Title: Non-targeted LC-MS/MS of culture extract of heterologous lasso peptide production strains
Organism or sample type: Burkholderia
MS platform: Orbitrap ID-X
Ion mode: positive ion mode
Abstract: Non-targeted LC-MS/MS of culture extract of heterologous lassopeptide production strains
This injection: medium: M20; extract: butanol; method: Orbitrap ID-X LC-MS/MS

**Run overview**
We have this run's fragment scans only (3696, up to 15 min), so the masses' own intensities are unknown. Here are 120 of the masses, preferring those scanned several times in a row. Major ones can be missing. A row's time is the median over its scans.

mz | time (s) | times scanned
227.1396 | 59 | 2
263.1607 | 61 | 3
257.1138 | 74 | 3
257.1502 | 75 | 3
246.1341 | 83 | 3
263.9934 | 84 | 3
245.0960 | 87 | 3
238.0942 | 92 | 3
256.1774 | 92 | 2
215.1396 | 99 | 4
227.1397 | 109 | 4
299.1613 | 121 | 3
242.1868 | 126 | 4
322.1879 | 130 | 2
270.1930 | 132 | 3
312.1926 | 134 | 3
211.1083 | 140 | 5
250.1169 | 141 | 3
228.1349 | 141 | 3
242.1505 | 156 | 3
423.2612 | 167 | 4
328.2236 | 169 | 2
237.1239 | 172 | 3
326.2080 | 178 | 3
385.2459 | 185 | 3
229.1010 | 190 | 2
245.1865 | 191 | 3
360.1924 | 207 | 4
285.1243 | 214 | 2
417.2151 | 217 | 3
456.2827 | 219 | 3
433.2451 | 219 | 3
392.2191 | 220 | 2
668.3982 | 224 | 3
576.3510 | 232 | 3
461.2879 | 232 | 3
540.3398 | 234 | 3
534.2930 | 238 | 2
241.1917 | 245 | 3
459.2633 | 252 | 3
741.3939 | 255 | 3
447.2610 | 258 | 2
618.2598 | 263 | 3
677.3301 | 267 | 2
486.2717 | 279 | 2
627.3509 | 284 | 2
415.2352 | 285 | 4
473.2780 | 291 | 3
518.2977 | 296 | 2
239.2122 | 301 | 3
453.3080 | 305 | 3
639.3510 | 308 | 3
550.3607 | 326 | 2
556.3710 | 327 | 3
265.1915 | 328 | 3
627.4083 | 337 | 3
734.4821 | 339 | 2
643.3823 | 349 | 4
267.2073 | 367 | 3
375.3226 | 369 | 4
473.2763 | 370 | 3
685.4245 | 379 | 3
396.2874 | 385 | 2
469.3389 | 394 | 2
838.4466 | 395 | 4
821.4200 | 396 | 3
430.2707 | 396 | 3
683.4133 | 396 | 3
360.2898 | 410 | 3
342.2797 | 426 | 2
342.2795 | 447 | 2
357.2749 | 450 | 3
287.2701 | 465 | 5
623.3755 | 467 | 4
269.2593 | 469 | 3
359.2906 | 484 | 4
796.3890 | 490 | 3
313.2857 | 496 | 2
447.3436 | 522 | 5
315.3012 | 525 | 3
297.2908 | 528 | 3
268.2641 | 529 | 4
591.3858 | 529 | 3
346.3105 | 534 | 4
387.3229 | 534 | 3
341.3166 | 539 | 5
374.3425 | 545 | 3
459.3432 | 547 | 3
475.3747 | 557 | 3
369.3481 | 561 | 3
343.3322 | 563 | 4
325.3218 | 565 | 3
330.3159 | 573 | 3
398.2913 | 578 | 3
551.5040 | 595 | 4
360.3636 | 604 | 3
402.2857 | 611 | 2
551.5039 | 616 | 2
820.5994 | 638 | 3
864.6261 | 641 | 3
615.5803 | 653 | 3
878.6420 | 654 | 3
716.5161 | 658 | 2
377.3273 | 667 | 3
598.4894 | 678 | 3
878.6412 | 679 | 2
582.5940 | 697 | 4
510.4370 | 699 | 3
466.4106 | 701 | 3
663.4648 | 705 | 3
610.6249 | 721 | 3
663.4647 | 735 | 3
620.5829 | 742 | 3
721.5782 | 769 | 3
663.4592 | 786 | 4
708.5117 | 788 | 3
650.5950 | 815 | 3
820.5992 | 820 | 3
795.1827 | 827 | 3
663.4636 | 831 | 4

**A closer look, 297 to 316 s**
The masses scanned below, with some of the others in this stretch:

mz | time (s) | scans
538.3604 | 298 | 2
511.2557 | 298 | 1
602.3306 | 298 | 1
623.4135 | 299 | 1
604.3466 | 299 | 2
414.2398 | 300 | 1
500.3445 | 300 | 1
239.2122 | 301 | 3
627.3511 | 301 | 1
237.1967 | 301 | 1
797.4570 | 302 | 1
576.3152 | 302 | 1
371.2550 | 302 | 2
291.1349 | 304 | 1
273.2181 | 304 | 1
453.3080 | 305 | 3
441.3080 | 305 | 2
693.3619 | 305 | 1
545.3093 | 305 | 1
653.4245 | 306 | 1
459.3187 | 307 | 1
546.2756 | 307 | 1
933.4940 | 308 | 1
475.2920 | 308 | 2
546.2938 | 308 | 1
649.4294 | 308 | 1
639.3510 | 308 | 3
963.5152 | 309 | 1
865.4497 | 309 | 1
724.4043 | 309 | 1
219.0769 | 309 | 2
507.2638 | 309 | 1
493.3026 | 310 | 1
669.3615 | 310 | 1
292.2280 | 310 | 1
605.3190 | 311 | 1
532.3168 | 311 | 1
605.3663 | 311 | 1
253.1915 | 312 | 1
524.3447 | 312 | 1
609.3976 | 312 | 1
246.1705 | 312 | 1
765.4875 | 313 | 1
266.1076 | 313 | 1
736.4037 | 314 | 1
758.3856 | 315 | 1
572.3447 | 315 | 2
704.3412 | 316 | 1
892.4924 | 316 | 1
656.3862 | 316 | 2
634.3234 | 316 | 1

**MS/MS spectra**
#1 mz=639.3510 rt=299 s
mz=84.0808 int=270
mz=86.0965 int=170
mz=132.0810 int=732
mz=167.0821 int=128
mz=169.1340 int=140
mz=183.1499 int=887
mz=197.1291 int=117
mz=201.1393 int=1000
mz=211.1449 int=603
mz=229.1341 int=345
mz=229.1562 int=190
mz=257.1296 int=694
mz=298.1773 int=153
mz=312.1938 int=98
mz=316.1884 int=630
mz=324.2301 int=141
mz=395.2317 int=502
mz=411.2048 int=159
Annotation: Ion C33H47N6O7+, likely [M+H]+ of C33H46N6O7; structure open. This scan alone may not settle the call.
Annotated peaks:
- 257.1296 = C15H17N2O2+
- 229.1341 = C14H17N2O+
- 211.1449 = C11H19N2O2+
- 201.1393 = C13H17N2+
- 197.1291 = C10H17N2O2+
- 183.1499 = C10H19N2O+
- 169.1340 = C9H17N2O+
- 167.0821 = C8H11N2O2+
- 132.0810 = C9H10N+
- 86.0965 = C5H12N+
- 84.0808 = C5H10N+

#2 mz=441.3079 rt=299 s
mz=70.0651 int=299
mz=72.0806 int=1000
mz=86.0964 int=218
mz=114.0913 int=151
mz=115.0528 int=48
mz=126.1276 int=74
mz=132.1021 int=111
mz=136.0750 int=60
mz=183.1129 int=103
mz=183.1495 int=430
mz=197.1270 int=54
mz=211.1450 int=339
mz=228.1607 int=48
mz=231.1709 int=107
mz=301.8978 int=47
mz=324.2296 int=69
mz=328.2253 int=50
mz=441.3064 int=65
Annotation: Ion formula probably C22H41N4O5+.
Annotated peaks:
- 441.3064 = precursor
- 231.1709 = C11H23N2O3+
- 211.1450 = C11H19N2O2+
- 183.1495 = C10H19N2O+
- 183.1129 = C9H15N2O2+
- 136.0750 = C8H10NO+
- 132.1021 = C6H14NO2+
- 126.1276 = C8H16N+
- 114.0913 = C6H12NO+
- 86.0964 = C5H12N+
- 72.0806 = C4H10N+
- 70.0651 = C4H8N+

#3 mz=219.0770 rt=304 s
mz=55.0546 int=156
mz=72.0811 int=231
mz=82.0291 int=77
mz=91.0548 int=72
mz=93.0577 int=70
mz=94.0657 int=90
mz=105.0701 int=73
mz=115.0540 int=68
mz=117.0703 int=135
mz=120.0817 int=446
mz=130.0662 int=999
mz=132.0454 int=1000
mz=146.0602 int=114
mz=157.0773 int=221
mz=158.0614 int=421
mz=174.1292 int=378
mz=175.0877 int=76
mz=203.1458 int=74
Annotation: Ion formula probably C11H11N2O3+. The call may need more than this one scan.

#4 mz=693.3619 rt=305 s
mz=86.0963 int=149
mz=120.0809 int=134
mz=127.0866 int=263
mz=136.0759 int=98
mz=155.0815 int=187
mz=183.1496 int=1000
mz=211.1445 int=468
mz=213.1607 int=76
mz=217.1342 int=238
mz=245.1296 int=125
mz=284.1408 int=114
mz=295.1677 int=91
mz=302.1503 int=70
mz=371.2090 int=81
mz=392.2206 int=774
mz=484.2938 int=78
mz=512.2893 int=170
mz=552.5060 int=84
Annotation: Ion C36H49N6O8+, likely [M+H]+ of C36H48N6O8; structure open.
Annotated peaks:
- 371.2090 = C20H27N4O3+
- 302.1503 = C16H20N3O3+
- 245.1296 = C14H17N2O2+
- 217.1342 = C13H17N2O+
- 213.1607 = C11H21N2O2+
- 211.1445 = C11H19N2O2+
- 183.1496 = C10H19N2O+
- 155.0815 = C7H11N2O2+
- 136.0759 = C8H10NO+
- 127.0866 = C6H11N2O+
- 120.0809 = C8H10N+
- 86.0963 = C5H12N+

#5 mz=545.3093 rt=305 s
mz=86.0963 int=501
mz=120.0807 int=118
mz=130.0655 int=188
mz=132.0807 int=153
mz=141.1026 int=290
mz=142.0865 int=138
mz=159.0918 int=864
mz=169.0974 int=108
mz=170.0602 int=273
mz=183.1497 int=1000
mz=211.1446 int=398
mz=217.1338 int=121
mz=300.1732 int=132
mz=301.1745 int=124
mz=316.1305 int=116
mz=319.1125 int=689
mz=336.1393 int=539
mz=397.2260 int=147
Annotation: Small ions: 169.0974 C8H13N2O2+, 159.0918 C10H11N2+, 142.0865 C7H12NO2+, 141.1026 C7H13N2O+, 132.0807 C9H10N+, 130.0655 C9H8N+, 120.0807 C8H10N+, 86.0963 C5H12N+.

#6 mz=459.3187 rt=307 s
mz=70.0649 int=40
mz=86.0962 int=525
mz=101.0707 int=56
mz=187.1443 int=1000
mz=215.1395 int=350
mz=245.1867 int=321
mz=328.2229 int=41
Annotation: Ion C22H43N4O6+, likely [M+H]+ of C22H42N4O6; structure open.
Annotated peaks:
- 328.2229 = C16H30N3O4+
- 245.1867 = C12H25N2O3+
- 215.1395 = C10H19N2O3+
- 187.1443 = C9H19N2O2+
- 101.0707 = C4H9N2O+
- 86.0962 = C5H12N+

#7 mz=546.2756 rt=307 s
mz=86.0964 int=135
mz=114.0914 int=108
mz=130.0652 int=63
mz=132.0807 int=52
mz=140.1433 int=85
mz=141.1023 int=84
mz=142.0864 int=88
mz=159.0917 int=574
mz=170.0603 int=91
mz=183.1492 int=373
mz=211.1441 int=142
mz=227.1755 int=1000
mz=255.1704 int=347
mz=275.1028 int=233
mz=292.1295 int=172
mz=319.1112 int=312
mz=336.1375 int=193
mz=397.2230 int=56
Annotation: Ion C27H40N5O5S+, likely [M+H]+ of C27H39N5O5S; structure open.
Annotated peaks:
- 397.2230 = C22H29N4O3+
- 319.1112 = C16H19N2O3S+
- 292.1295 = C14H18N3O4+
- 275.1028 = C14H15N2O4+
- 255.1704 = C13H23N2O3+
- 227.1755 = C12H23N2O2+
- 211.1441 = C11H19N2O2+
- 183.1492 = C10H19N2O+
- 159.0917 = C10H11N2+
- 142.0864 = C7H12NO2+
- 141.1023 = C7H13N2O+
- 140.1433 = C9H18N+
- 132.0807 = C9H10N+
- 130.0652 = C9H8N+
- 114.0914 = C6H12NO+
- 86.0964 = C5H12N+

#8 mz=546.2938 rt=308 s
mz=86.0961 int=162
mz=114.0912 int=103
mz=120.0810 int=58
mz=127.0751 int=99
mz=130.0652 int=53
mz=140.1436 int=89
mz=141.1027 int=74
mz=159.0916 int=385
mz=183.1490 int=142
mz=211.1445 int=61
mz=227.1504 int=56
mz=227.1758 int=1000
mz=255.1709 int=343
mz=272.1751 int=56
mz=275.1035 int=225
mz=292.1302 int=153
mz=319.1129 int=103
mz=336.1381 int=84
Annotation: Ion C27H40N5O7+, likely [M+H]+ of C27H39N5O7; structure open. Likely class: Polypeptides.
Annotated peaks:
- 319.1129 = C10H17N5O7+•
- 292.1302 = C14H18N3O4+
- 275.1035 = C14H15N2O4+
- 272.1751 = C16H22N3O+
- 255.1709 = C13H23N2O3+
- 227.1758 = C12H23N2O2+
- 227.1504 = C10H19N4O2+
- 211.1445 = C11H19N2O2+
- 183.1490 = C10H19N2O+
- 159.0916 = C10H11N2+
- 141.1027 = C7H13N2O+
- 140.1436 = C9H18N+
- 130.0652 = C9H8N+
- 127.0751 = C7H11O2+
- 120.0810 = C8H10N+
- 114.0912 = C6H12NO+
- 86.0961 = C5H12N+

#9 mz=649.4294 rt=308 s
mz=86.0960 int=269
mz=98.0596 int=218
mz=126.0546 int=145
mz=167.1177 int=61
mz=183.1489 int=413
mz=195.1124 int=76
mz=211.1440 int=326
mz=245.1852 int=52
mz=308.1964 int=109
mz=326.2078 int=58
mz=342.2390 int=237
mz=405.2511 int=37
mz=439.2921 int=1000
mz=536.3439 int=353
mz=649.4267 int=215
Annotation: Ion C33H57N6O7+, likely [M+H]+ of C33H56N6O7; structure open.
Annotated peaks:
- 649.4267 = precursor
- 536.3439 = C27H46N5O6+
- 439.2921 = C22H39N4O5+
- 342.2390 = C17H32N3O4+
- 326.2078 = C16H28N3O4+
- 308.1964 = C16H26N3O3+
- 245.1852 = C12H25N2O3+
- 211.1440 = C11H19N2O2+
- 195.1124 = C10H15N2O2+
- 183.1489 = C10H19N2O+
- 167.1177 = C9H15N2O+
- 126.0546 = C6H8NO2+
- 98.0596 = C5H8NO+
- 86.0960 = C5H12N+

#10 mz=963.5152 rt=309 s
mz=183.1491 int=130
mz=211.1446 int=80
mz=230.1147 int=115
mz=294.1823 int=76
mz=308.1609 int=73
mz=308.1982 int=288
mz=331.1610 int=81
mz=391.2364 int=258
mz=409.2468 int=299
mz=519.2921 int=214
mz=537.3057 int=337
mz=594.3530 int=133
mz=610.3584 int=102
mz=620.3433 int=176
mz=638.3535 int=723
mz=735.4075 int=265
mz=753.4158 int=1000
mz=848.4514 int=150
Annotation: No annotation.

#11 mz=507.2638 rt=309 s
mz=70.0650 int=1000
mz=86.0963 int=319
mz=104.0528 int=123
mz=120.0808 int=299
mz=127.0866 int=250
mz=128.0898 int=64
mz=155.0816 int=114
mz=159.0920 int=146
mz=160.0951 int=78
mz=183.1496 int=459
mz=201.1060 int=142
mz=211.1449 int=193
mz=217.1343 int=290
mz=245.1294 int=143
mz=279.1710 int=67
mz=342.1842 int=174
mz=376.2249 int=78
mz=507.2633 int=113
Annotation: Ion C25H39N4O5S+, likely [M+H]+ of C25H38N4O5S; structure open.
Annotated peaks:
- 507.2633 = precursor
- 279.1710 = C15H23N2O3+
- 245.1294 = C14H17N2O2+
- 217.1343 = C13H17N2O+
- 211.1449 = C11H19N2O2+
- 201.1060 = C9H17N2OS+
- 183.1496 = C10H19N2O+
- 159.0920 = C10H11N2+
- 155.0816 = C7H11N2O2+
- 127.0866 = C6H11N2O+
- 120.0808 = C8H10N+
- 104.0528 = C4H10NS+
- 86.0963 = C5H12N+
- 70.0650 = C4H8N+
Structure candidates for C25H38N4O5S [M+H]+, most likely first:
- CCC(C)C(NC(=O)C1CCCN1C(=O)C(N)CCSC)C(=O)NC(Cc1ccccc1)C(=O)O (in silico): 15%
- other: 85%

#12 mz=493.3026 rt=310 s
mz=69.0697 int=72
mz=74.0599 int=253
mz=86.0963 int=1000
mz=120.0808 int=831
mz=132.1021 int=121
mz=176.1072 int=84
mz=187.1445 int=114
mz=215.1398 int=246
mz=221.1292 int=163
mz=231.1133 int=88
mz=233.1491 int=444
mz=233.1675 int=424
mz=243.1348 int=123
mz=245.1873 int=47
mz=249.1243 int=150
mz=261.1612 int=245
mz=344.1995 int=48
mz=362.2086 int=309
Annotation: Ion C25H41N4O6+, likely [M+H]+ of C25H40N4O6; structure open.
Annotated peaks:
- 249.1243 = C13H17N2O3+
- 243.1348 = C11H19N2O4+
- 233.1491 = C10H21N2O4+
- 231.1133 = C13H15N2O2+
- 221.1292 = C12H17N2O2+
- 215.1398 = C10H19N2O3+
- 187.1445 = C9H19N2O2+
- 176.1072 = C11H14NO+
- 132.1021 = C6H14NO2+
- 120.0808 = C8H10N+
- 86.0963 = C5H12N+
- 74.0599 = C3H8NO+
- 69.0697 = C5H9+

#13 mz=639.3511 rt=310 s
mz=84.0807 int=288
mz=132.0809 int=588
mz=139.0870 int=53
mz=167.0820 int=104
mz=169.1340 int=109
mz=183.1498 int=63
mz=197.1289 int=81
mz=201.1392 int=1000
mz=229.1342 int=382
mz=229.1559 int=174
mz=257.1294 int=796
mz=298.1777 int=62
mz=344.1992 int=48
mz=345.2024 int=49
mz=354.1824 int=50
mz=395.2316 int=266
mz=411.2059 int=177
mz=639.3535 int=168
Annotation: Ion C33H47N6O7+, likely [M+H]+ of C33H46N6O7; structure open.
Annotated peaks:
- 639.3535 = precursor
- 411.2059 = C24H29NO5+•
- 354.1824 = C20H24N3O3+
- 257.1294 = C15H17N2O2+
- 229.1342 = C14H17N2O+
- 201.1392 = C13H17N2+
- 197.1289 = C10H17N2O2+
- 183.1498 = C10H19N2O+
- 169.1340 = C9H17N2O+
- 167.0820 = C8H11N2O2+
- 139.0870 = C7H11N2O+
- 132.0809 = C9H10N+
- 84.0807 = C5H10N+

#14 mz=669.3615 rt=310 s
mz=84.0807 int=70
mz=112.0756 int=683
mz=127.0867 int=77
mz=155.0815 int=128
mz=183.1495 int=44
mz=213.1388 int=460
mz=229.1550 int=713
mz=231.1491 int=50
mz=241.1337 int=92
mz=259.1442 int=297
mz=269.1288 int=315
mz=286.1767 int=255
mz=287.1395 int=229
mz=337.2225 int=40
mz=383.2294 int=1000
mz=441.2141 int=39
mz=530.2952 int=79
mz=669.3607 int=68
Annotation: Ion formula probably C32H50N6NaO8+. Another ion of the same compound would help confirm this.
Annotated peaks:
- 669.3607 = precursor
- 259.1442 = C15H19N2O2+
- 241.1337 = C15H17N2O+
- 231.1491 = C14H19N2O+
- 229.1550 = C11H21N2O3+
- 213.1388 = C14H17N2+
- 183.1495 = C10H19N2O+
- 155.0815 = C7H11N2O2+
- 127.0867 = C6H11N2O+
- 112.0756 = C6H10NO+
- 84.0807 = C5H10N+

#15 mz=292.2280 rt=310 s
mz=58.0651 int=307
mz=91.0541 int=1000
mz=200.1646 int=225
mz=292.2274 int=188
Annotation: Ion C18H30NO2+, likely [M]+ of C18H30NO2; structure open.
Annotated peaks:
- 292.2274 = precursor
- 200.1646 = C11H22NO2+
- 91.0541 = C7H7+
- 58.0651 = C3H8N+
Structure candidates for C18H30NO2 [M]+, most likely first:
- C[N+](C)(CCCCCCCCC(=O)O)Cc1ccccc1 (in silico): 13%
- other: 87%

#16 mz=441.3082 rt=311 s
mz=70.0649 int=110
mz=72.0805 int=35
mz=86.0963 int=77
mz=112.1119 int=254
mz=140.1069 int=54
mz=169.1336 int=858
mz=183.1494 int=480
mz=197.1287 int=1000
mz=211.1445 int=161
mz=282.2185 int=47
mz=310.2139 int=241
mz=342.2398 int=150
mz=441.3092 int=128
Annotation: Ion C22H41N4O5+, likely [M+H]+ of C22H40N4O5; structure open.
Annotated peaks:
- 441.3092 = precursor
- 342.2398 = C17H32N3O4+
- 282.2185 = C15H28N3O2+
- 211.1445 = C11H19N2O2+
- 197.1287 = C10H17N2O2+
- 183.1494 = C10H19N2O+
- 169.1336 = C9H17N2O+
- 140.1069 = C8H14NO+
- 112.1119 = C7H14N+
- 86.0963 = C5H12N+
- 70.0649 = C4H8N+

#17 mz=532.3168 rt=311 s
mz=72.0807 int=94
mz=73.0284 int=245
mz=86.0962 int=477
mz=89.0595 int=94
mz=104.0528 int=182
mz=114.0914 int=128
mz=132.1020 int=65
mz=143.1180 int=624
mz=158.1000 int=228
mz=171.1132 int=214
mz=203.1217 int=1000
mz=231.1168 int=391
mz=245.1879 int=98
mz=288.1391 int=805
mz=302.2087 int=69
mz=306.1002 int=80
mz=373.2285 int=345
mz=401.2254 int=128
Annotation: Ion C24H46N5O6S+, likely [M+H]+ of C24H45N5O6S; structure open.
Annotated peaks:
- 401.2254 = C23H33N2O2S+
- 306.1002 = C12H20NO6S+
- 203.1217 = C9H19N2OS+
- 171.1132 = C8H15N2O2+
- 158.1000 = C8H16NS+
- 143.1180 = C7H15N2O+
- 132.1020 = C6H14NO2+
- 114.0914 = C6H12NO+
- 104.0528 = C4H10NS+
- 86.0962 = C5H12N+
- 73.0284 = C3H5O2+
- 72.0807 = C4H10N+

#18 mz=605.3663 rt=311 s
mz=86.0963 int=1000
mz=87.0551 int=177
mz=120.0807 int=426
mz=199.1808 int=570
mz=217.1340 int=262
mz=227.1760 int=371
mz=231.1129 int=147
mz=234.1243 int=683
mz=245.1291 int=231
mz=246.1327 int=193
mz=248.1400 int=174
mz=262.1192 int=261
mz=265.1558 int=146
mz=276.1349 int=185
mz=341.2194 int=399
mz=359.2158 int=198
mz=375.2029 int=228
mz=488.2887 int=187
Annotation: Ion C30H49N6O7+, likely [M+H]+ of C30H48N6O7; structure open.
Annotated peaks:
- 375.2029 = C19H27N4O4+
- 359.2158 = C15H29N5O5+•
- 341.2194 = C16H29N4O4+
- 276.1349 = C14H18N3O3+
- 265.1558 = C14H21N2O3+
- 262.1192 = C13H16N3O3+
- 248.1400 = C13H18N3O2+
- 245.1291 = C14H17N2O2+
- 234.1243 = C12H16N3O2+
- 231.1129 = C13H15N2O2+
- 227.1760 = C12H23N2O2+
- 217.1340 = C13H17N2O+
- 199.1808 = C11H23N2O+
- 120.0807 = C8H10N+
- 87.0551 = C3H7N2O+
- 86.0963 = C5H12N+

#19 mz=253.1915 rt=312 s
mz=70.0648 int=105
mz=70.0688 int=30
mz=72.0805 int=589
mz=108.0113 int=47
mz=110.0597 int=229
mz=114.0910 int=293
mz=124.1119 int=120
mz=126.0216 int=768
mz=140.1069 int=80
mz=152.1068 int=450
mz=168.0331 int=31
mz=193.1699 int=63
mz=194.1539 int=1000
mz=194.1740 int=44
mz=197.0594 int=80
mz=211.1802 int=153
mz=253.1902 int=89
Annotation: Ion C14H25N2O2+, likely [M+H]+ of C14H24N2O2; structure open.
Annotated peaks:
- 253.1902 = precursor
- 211.1802 = C12H23N2O+
- 194.1539 = C12H20NO+
- 193.1699 = C12H21N2+
- 152.1068 = C9H14NO+
- 140.1069 = C8H14NO+
- 124.1119 = C8H14N+
- 114.0910 = C6H12NO+
- 110.0597 = C6H8NO+
- 72.0805 = C4H10N+
- 70.0648 = C4H8N+

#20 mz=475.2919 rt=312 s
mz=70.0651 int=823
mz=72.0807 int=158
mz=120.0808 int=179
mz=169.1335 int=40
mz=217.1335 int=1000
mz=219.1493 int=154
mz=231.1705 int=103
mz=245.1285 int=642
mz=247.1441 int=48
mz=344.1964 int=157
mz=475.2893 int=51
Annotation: Elutes with scan 12, and the two masses fit one molecule, C25H40N4O6, as [M+H]+ there and [M+H-H2O]+ here. So this ion is probably C25H39N4O5+.
Annotated peaks:
- 475.2893 = precursor
- 344.1964 = C19H26N3O3+
- 247.1441 = C14H19N2O2+
- 245.1285 = C14H17N2O2+
- 231.1705 = C11H23N2O3+
- 219.1493 = C13H19N2O+
- 217.1335 = C13H17N2O+
- 120.0808 = C8H10N+
- 72.0807 = C4H10N+
- 70.0651 = C4H8N+

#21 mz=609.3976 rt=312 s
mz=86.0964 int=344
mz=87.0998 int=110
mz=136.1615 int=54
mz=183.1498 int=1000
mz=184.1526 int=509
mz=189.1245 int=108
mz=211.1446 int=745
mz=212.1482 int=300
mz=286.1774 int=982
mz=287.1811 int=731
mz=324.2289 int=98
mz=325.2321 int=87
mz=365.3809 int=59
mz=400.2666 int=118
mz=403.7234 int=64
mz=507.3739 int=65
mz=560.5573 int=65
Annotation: Ion formula probably C30H53N6O7+.
Annotated peaks:
- 400.2666 = C19H36N4O5+•
- 324.2289 = C17H30N3O3+
- 211.1446 = C11H19N2O2+
- 183.1498 = C10H19N2O+
- 86.0964 = C5H12N+
Structure candidates for C30H52N6O7 [M+H]+, most likely first:
- CCC(C)C(NC(=O)C(CC(C)C)NC(=O)C1CCCN1)C(=O)N1CCCC1C(=O)NCC(=O)NC(CC(C)C)C(=O)O (in silico): 10%
- CCC(C)C(NC(=O)C1CCCN1)C(=O)NC(CC(C)C)C(=O)N1CCCC1C(=O)NC(C)C(=O)NC(C(=O)O)C(C)C (in silico): 3%
- other: 87%

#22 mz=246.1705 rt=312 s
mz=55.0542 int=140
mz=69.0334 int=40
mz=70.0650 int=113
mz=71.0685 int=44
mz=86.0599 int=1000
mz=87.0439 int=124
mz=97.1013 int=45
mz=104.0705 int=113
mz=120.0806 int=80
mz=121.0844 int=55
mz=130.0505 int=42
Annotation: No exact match. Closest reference: 3-hydroxynonanoyl GABA, CCCCCCC(O)CC(=O)NCCCC(=O)O ([M+H]+ 260.1856), shifted by -14.0157 (-CH2). (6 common, 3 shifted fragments) Likely C12H23NO4, observed as [M+H]+. Likely change: one CH2 fewer (demethylated form or lower homolog). The link is tentative.
Annotated peaks:
- 130.0505 = C5H8NO3+
- 104.0705 = C4H10NO2+
- 97.1013 = C7H13+
- 87.0439 = C4H7O2+
- 86.0599 = C4H8NO+
- 69.0334 = C4H5O+
- 55.0542 = C4H7+

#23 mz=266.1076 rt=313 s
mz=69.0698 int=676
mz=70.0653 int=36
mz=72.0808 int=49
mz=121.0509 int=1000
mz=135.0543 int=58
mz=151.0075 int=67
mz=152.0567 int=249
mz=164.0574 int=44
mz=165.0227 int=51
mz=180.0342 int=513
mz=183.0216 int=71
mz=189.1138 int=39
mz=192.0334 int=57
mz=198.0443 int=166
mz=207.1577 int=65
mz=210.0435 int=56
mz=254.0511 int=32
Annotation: Ion C11H16N5OS+, likely [M+H]+ of C11H15N5OS; structure open. Likely class: Imidazopyrimidines.
Annotated peaks:
- 210.0435 = C7H8N5OS+
- 198.0443 = C6H8N5OS+
- 192.0334 = C7H6N5S+
- 180.0342 = C6H6N5S+
- 165.0227 = C6H5N4S+
- 164.0574 = C6H6N5O+
- 152.0567 = C5H6N5O+
- 151.0075 = C5H3N4S+
- 121.0509 = C5H5N4+
- 72.0808 = C4H10N+
- 69.0698 = C5H9+
Structure candidates for C11H15N5OS [M+H]+, most likely first:
- CC(C)=CCNc1nc(S(C)=O)nc2nc[nH]c12 (in silico): 21%
- other: 79%

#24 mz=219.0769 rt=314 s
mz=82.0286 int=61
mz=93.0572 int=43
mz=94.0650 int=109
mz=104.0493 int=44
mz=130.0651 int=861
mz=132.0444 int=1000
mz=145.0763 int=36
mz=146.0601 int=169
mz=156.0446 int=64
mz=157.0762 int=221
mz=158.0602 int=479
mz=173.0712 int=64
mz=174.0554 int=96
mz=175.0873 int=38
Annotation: Ion C11H11N2O3+, likely [M+H]+ of C11H10N2O3; structure open.
Annotated peaks:
- 174.0554 = C10H8NO2+
- 173.0712 = C10H9N2O+
- 158.0602 = C10H8NO+
- 157.0762 = C10H9N2+
- 156.0446 = C10H6NO+
- 146.0601 = C9H8NO+
- 132.0444 = C8H6NO+
- 130.0651 = C9H8N+
- 104.0493 = C7H6N+
- 94.0650 = C6H8N+
- 82.0286 = C4H4NO+

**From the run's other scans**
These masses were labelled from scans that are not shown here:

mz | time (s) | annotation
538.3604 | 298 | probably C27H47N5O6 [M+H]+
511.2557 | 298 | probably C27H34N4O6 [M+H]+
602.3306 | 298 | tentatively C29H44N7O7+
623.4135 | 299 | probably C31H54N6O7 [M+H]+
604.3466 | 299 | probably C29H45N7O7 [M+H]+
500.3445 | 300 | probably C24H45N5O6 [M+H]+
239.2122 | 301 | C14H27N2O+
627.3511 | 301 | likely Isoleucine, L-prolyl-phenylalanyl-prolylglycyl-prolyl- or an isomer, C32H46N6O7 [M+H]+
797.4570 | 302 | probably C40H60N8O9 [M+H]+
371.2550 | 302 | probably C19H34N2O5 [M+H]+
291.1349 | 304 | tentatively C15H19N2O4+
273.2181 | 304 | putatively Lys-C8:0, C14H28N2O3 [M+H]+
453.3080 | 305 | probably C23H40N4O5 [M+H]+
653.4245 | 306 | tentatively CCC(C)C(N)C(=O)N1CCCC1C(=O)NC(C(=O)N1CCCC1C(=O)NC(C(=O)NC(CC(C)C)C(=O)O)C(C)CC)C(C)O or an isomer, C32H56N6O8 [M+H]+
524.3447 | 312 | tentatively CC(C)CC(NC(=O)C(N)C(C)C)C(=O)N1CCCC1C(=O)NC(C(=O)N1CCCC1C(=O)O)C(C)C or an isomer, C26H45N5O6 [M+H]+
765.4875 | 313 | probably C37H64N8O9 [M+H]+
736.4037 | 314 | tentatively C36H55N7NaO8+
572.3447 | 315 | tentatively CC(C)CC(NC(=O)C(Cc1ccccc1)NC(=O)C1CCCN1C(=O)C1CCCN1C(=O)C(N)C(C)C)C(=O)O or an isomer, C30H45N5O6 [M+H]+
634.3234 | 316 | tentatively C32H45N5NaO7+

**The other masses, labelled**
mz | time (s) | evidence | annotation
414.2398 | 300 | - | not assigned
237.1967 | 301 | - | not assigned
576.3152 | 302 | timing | probably [M+K]+ of the molecule that gives 538.3604 (C27H47N5O6)
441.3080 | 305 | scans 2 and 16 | probably C22H40N4O5 [M+H]+
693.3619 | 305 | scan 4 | probably C36H48N6O8 [M+H]+
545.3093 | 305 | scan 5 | not assigned
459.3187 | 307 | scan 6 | probably C22H42N4O6 [M+H]+
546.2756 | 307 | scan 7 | probably C27H39N5O5S [M+H]+
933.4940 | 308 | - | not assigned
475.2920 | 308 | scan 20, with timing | probably [M+H-H2O]+ of the molecule that gives 493.3026 (C25H40N4O6)
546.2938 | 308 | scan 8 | probably C27H39N5O7 [M+H]+
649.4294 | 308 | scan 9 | probably C33H56N6O7 [M+H]+
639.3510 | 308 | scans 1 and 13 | probably C33H46N6O7 [M+H]+
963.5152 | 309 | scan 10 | not assigned
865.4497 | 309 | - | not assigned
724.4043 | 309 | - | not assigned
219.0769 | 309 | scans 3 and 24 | probably C11H10N2O3 [M+H]+
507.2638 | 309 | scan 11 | probably C25H38N4O5S [M+H]+
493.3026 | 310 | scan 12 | probably C25H40N4O6 [M+H]+
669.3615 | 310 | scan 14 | tentatively C32H50N6NaO8+
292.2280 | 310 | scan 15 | probably C18H30NO2 [M]+
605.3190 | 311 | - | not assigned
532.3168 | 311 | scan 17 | probably C24H45N5O6S [M+H]+
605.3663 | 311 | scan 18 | probably C30H48N6O7 [M+H]+
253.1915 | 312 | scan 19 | probably C14H24N2O2 [M+H]+
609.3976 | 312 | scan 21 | tentatively C30H53N6O7+
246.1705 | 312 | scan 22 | probably C12H23NO4 [M+H]+
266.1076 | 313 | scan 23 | probably C11H15N5OS [M+H]+
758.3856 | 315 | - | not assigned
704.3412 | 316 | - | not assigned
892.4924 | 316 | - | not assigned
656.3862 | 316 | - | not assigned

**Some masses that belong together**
- At 298 s, 2 masses probably come from one molecule, C27H47N5O6: 538.3604 [M+H]+ and 576.3152 [M+K]+.
- At 310 s, 2 masses probably come from one molecule, C25H40N4O6: 493.3026 [M+H]+ and 475.2920 [M+H-H2O]+.